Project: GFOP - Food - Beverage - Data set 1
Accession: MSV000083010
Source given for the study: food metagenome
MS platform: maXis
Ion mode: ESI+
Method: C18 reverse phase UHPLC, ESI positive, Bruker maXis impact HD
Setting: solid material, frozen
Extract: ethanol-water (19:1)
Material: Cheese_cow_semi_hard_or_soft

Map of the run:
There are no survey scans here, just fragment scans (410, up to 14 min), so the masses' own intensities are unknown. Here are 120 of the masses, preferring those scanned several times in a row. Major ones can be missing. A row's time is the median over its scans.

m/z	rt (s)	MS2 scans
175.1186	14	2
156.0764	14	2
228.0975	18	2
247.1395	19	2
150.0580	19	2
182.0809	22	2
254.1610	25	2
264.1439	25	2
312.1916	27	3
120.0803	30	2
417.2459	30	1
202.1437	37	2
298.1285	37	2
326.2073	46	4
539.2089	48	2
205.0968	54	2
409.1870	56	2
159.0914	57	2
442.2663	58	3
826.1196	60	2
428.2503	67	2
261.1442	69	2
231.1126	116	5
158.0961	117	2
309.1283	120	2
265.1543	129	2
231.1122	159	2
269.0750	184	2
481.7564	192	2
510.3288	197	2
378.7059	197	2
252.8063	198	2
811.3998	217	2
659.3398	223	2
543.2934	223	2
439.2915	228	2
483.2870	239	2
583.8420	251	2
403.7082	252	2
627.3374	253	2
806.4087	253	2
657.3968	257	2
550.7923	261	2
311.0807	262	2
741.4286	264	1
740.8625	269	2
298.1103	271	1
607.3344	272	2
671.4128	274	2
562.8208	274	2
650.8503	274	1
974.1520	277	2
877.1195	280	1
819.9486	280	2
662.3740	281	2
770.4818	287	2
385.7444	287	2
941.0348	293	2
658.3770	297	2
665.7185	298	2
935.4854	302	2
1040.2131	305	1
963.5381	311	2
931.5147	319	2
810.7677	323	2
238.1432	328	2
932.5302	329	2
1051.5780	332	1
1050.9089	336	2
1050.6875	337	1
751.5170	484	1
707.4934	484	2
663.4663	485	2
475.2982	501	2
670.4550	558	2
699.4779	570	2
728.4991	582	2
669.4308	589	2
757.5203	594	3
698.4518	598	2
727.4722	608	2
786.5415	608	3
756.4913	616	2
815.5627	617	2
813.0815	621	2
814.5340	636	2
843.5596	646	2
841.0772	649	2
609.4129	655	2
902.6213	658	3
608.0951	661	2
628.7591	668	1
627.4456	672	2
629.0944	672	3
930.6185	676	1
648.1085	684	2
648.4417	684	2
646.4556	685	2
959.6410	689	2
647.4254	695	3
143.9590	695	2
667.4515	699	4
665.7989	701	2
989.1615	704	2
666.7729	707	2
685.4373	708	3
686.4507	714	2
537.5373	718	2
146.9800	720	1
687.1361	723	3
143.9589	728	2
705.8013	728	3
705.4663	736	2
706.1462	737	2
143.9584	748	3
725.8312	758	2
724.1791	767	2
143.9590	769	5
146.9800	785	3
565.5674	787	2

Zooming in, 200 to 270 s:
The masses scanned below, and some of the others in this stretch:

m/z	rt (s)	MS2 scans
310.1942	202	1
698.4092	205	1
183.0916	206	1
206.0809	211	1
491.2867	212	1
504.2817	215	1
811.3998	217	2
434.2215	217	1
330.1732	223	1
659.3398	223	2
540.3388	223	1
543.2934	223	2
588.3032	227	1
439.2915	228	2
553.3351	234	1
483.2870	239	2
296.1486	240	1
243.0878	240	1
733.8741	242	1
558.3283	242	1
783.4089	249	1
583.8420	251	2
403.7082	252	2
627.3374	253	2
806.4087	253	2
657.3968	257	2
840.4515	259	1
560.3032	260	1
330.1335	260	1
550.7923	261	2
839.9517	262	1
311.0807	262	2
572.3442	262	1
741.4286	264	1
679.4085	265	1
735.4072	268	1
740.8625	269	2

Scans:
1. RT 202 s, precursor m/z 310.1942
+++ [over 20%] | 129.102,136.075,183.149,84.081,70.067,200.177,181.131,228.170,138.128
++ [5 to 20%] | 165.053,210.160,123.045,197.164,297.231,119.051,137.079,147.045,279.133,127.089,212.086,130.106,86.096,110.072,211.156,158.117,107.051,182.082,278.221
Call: By mass alone: 138.128 C9H16N+, 129.102 C6H13N2O+, 86.096 C5H12N+. Tentative formulas, best first: C16H28N3OS+ 0.11. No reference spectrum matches.

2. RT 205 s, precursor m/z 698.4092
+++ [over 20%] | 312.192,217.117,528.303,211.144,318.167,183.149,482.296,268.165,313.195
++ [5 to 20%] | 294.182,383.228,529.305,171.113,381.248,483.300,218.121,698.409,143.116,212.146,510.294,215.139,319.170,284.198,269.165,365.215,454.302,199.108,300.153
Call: Likely formula C32H55N7O10 ([M+H]+, ion C32H56N7O10+). Estimated probability 0.99. Class: Polypeptides.

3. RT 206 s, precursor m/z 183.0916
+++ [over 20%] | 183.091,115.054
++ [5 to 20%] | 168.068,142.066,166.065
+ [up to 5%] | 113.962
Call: Composition C12H11N2+; not identified further. Estimated probability 1.00.

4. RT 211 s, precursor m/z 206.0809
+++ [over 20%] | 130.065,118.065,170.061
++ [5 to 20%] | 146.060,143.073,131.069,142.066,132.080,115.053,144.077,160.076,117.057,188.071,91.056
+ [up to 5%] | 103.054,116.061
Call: [M+H]+ of Indolelactic acid (C11H11NO3); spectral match. O=C(O)C(O)Cc1c[nH]c2ccccc12 Regioisomers cannot be ruled out by MS2.

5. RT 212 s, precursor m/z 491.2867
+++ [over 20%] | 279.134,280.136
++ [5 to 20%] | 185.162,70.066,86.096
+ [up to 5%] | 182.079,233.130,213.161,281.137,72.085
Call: Likely formula C25H38N4O6 ([M+H]+, ion C25H39N4O6+). Estimated probability 1.00.
Candidates for C25H38N4O6 [M+H]+, with the chance of each:
  CCC(C)C(NC(=O)C(N)C(C)C)C(=O)N1CCCC1C(=O)NC(Cc1ccc(O)cc1)C(=O)O (in silico) (0.05)
  CC(C)CC(N)C(=O)NC(C(=O)N1CCCC1C(=O)NC(Cc1ccc(O)cc1)C(=O)O)C(C)C (in silico) (0.03)
  CCC(C)C(N)C(=O)NC(C(=O)N1CCCC1C(=O)NC(Cc1ccc(O)cc1)C(=O)O)C(C)C (in silico) (0.03)
  CC(C)CC(NC(=O)C(N)C(C)C)C(=O)N1CCCC1C(=O)NC(Cc1ccc(O)cc1)C(=O)O (in silico) (0.03)
  not listed (0.86)

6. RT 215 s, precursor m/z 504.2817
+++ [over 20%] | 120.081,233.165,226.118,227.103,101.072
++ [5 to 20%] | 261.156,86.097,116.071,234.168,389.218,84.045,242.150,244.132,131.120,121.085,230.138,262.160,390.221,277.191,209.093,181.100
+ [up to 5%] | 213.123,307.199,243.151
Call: Likely formula C25H37N5O6 ([M+H]+, ion C25H38N5O6+). Estimated probability 0.97. Class: Carboxylic acids and derivatives.
Candidates for C25H37N5O6 [M+H]+, with the chance of each:
  CC(C)CC(NC(=O)C(N)Cc1ccccc1)C(=O)NC(CCC(N)=O)C(=O)N1CCCC1C(=O)O (in silico) (0.19)
  not listed (0.81)

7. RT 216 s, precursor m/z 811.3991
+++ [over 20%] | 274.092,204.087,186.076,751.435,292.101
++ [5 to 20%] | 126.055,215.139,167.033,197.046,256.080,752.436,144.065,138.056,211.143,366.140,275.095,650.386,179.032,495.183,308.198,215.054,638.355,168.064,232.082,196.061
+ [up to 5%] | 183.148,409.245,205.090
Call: By mass alone: 144.065 C6H10NO3+, 126.055 C6H8NO2+. No confident formula. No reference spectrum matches.

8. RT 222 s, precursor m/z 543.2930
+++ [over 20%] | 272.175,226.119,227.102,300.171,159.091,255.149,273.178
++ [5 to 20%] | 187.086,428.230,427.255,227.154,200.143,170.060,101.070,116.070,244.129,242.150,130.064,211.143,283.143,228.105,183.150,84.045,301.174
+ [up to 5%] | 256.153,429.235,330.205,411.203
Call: Likely formula C27H38N6O6 ([M+H]+, ion C27H39N6O6+). Estimated probability 0.99.
Candidates for C27H38N6O6 [M+H]+, with the chance of each:
  CC(C)CC(NC(=O)C(N)Cc1c[nH]c2ccccc12)C(=O)NC(CCC(N)=O)C(=O)N1CCCC1C(=O)O (in silico) (0.15)
  CCC(C)C(NC(=O)C(N)Cc1c[nH]c2ccccc12)C(=O)NC(CCC(N)=O)C(=O)N1CCCC1C(=O)O (in silico) (0.06)
  not listed (0.79)

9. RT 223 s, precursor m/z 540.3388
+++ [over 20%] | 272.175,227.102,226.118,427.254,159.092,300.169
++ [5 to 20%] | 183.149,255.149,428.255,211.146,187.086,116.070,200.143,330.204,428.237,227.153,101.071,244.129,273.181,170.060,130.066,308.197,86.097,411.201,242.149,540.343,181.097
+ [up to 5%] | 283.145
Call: Ion formula probably C26H46N5O7+. Estimated probability 0.52.
Candidates for C26H45N5O7 [M+H]+, with the chance of each:
  CCC(C)C(N)C(=O)N1CCCC1C(=O)N1CCCC1C(=O)NC(CC(C)C)C(=O)NC(C(=O)O)C(C)O (0.23)
  not listed (0.77)

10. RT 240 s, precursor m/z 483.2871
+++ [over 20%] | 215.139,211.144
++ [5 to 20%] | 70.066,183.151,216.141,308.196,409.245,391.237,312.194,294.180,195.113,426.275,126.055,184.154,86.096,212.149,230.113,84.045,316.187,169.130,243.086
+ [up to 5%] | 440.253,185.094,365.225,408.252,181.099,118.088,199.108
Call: By mass alone: 126.055 C6H8NO2+, 86.096 C5H12N+. No confident formula. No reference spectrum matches.

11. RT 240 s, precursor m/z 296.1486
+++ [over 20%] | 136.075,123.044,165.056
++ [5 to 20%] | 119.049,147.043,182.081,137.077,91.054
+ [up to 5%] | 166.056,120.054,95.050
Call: Likely formula C15H21NO5 ([M+H]+, ion C15H22NO5+). Estimated probability 0.98. Class: Carboxylic acids and derivatives.

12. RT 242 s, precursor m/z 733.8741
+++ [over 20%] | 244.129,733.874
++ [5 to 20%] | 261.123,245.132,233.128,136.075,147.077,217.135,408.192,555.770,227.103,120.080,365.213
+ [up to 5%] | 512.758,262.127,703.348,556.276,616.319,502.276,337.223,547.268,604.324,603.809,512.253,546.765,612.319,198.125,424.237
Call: By mass alone: 147.077 C5H11N2O3+, 136.075 C8H10NO+. No confident formula. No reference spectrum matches.

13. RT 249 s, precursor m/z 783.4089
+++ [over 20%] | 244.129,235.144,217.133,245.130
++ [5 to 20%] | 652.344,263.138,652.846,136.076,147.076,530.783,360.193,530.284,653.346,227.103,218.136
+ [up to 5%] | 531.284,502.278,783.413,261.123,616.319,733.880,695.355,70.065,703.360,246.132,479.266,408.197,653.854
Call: By mass alone: 147.076 C5H11N2O3+, 136.076 C8H10NO+. No confident formula. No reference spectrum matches.

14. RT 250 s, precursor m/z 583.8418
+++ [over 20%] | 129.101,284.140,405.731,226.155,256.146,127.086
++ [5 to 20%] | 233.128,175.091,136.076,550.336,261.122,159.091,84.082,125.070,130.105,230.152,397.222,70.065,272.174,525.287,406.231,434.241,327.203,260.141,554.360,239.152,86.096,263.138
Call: By mass alone: 159.091 C10H11N2+, 136.076 C8H10NO+, 127.086 C6H11N2O+, 86.096 C5H12N+, 70.065 C4H8N+. Often a marker: 136.076 (tyrosine immonium); isomers are possible. No confident formula. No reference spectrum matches.

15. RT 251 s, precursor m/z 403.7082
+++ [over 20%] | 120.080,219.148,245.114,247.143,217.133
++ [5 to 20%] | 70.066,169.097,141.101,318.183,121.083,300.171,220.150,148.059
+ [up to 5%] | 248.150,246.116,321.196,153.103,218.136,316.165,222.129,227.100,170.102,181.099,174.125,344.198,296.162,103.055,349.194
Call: By mass alone: 169.097 C8H13N2O2+, 120.080 C8H10N+. Often a marker: 120.080 (phenylalanine immonium); isomers are possible. No confident formula. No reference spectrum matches.

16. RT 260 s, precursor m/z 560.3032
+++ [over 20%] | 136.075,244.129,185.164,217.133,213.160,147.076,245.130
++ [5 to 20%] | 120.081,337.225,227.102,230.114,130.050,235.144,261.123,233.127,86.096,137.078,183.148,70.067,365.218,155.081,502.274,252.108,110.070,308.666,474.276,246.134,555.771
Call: Ion formula probably C23H42N7O9+. The call may need more than this one scan. Estimated probability 0.61.

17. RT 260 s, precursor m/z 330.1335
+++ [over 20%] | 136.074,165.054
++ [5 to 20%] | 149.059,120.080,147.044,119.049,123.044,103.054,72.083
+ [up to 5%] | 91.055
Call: [M+H]+ of C18H19NO5; a weak lead is O=C(O)C(Cc1ccccc1)NC(Cc1ccc(O)cc1)C(=O)O or something close to it. Estimated probability 0.60. Class: Carboxylic acids and derivatives.
Candidates for C18H19NO5 [M+H]+, with the chance of each:
  O=C(O)C(Cc1ccccc1)NC(Cc1ccc(O)cc1)C(=O)O (0.33)
  Beta-phenyllactoyl-tyr-oh, O=C(NC(Cc1ccc(O)cc1)C(=O)O)C(O)Cc1ccccc1 (0.05)
  not listed (0.62)

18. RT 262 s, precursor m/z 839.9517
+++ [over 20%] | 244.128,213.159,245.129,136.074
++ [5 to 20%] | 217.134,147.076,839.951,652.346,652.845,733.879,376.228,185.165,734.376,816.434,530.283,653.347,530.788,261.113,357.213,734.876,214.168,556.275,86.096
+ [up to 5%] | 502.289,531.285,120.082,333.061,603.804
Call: By mass alone: 147.076 C5H11N2O3+, 86.096 C5H12N+. No confident formula. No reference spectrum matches.

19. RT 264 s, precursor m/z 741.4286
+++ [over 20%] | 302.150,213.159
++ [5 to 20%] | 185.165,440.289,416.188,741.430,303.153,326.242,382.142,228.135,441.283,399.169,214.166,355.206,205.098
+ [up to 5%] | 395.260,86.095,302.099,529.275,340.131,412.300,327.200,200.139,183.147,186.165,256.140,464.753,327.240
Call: Tentative formulas, best first: C39H62N2NaO10+ 0.14. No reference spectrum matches.

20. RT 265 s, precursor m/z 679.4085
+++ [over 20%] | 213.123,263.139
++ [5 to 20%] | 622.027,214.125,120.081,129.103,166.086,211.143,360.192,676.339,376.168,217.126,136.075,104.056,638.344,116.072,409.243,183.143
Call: By mass alone: 136.075 C8H10NO+, 120.081 C8H10N+. No confident formula. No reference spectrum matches.

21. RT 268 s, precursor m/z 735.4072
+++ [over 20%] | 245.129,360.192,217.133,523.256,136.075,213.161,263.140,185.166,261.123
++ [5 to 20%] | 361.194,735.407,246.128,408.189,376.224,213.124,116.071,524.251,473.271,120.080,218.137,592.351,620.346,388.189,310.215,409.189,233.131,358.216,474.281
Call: [M+H]+ of C39H54N6O8; a weak lead is CC(C)CC(N)C(=O)NC(C(=O)NC(Cc1ccc(O)cc1)C(=O)N1CCCC1C(=O)NC(Cc1ccccc1)C(=O)N1CCCC1C(=O)O)C(C)C or something close to it. Estimated probability 0.52. Class: Polypeptides.
Candidates for C39H54N6O8 [M+H]+, with the chance of each:
  CC(C)CC(N)C(=O)NC(C(=O)NC(Cc1ccc(O)cc1)C(=O)N1CCCC1C(=O)NC(Cc1ccccc1)C(=O)N1CCCC1C(=O)O)C(C)C (0.38)
  CCC(C)C(NC(=O)C(N)C(C)C)C(=O)NC(Cc1ccc(O)cc1)C(=O)N1CCCC1C(=O)NC(Cc1ccccc1)C(=O)N1CCCC1C(=O)O (in silico) (0.03)
  not listed (0.59)

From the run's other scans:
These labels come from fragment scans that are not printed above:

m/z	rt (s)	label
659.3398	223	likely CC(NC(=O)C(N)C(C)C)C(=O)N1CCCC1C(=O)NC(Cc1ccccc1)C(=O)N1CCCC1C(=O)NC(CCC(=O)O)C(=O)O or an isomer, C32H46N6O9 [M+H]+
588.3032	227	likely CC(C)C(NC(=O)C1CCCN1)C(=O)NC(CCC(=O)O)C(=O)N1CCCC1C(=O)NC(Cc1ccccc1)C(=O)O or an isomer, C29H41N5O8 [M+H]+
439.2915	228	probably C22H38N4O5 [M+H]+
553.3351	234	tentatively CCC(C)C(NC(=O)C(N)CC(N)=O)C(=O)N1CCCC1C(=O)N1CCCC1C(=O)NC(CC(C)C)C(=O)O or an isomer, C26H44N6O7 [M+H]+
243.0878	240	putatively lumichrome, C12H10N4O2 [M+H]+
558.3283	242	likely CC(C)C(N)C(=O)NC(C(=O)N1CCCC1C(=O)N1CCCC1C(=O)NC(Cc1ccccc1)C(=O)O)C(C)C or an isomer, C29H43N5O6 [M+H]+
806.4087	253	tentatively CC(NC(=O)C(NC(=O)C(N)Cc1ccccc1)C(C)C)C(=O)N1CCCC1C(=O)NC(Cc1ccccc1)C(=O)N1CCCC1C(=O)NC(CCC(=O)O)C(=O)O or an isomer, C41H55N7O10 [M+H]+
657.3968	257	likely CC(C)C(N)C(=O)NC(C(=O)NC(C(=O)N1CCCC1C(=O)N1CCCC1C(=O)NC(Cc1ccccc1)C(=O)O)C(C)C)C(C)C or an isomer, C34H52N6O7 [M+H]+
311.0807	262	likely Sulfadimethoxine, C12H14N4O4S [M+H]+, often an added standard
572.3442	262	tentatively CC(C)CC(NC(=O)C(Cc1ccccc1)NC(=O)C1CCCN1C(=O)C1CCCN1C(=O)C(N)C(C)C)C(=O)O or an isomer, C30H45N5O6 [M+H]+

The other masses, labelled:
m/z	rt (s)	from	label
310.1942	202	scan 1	unassigned
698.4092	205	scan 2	probably C32H55N7O10 [M+H]+
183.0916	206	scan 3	C12H11N2+
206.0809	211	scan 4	putatively Indolelactic acid, C11H11NO3 [M+H]+
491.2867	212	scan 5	probably C25H38N4O6 [M+H]+
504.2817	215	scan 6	probably C25H37N5O6 [M+H]+
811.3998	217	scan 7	unassigned
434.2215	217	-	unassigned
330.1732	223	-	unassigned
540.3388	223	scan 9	tentatively C26H46N5O7+
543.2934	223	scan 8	probably C27H38N6O6 [M+H]+
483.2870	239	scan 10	unassigned
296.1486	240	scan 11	probably C15H21NO5 [M+H]+
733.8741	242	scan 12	unassigned
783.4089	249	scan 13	unassigned
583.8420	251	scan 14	unassigned
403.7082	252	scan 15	unassigned
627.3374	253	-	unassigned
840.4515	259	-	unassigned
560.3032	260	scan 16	tentatively C23H42N7O9+
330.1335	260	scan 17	tentatively O=C(O)C(Cc1ccccc1)NC(Cc1ccc(O)cc1)C(=O)O or an isomer, C18H19NO5 [M+H]+
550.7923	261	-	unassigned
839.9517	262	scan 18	unassigned
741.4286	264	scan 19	unassigned
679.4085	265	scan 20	unassigned
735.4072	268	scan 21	tentatively CC(C)CC(N)C(=O)NC(C(=O)NC(Cc1ccc(O)cc1)C(=O)N1CCCC1C(=O)NC(Cc1ccccc1)C(=O)N1CCCC1C(=O)O)C(C)C or an isomer, C39H54N6O8 [M+H]+
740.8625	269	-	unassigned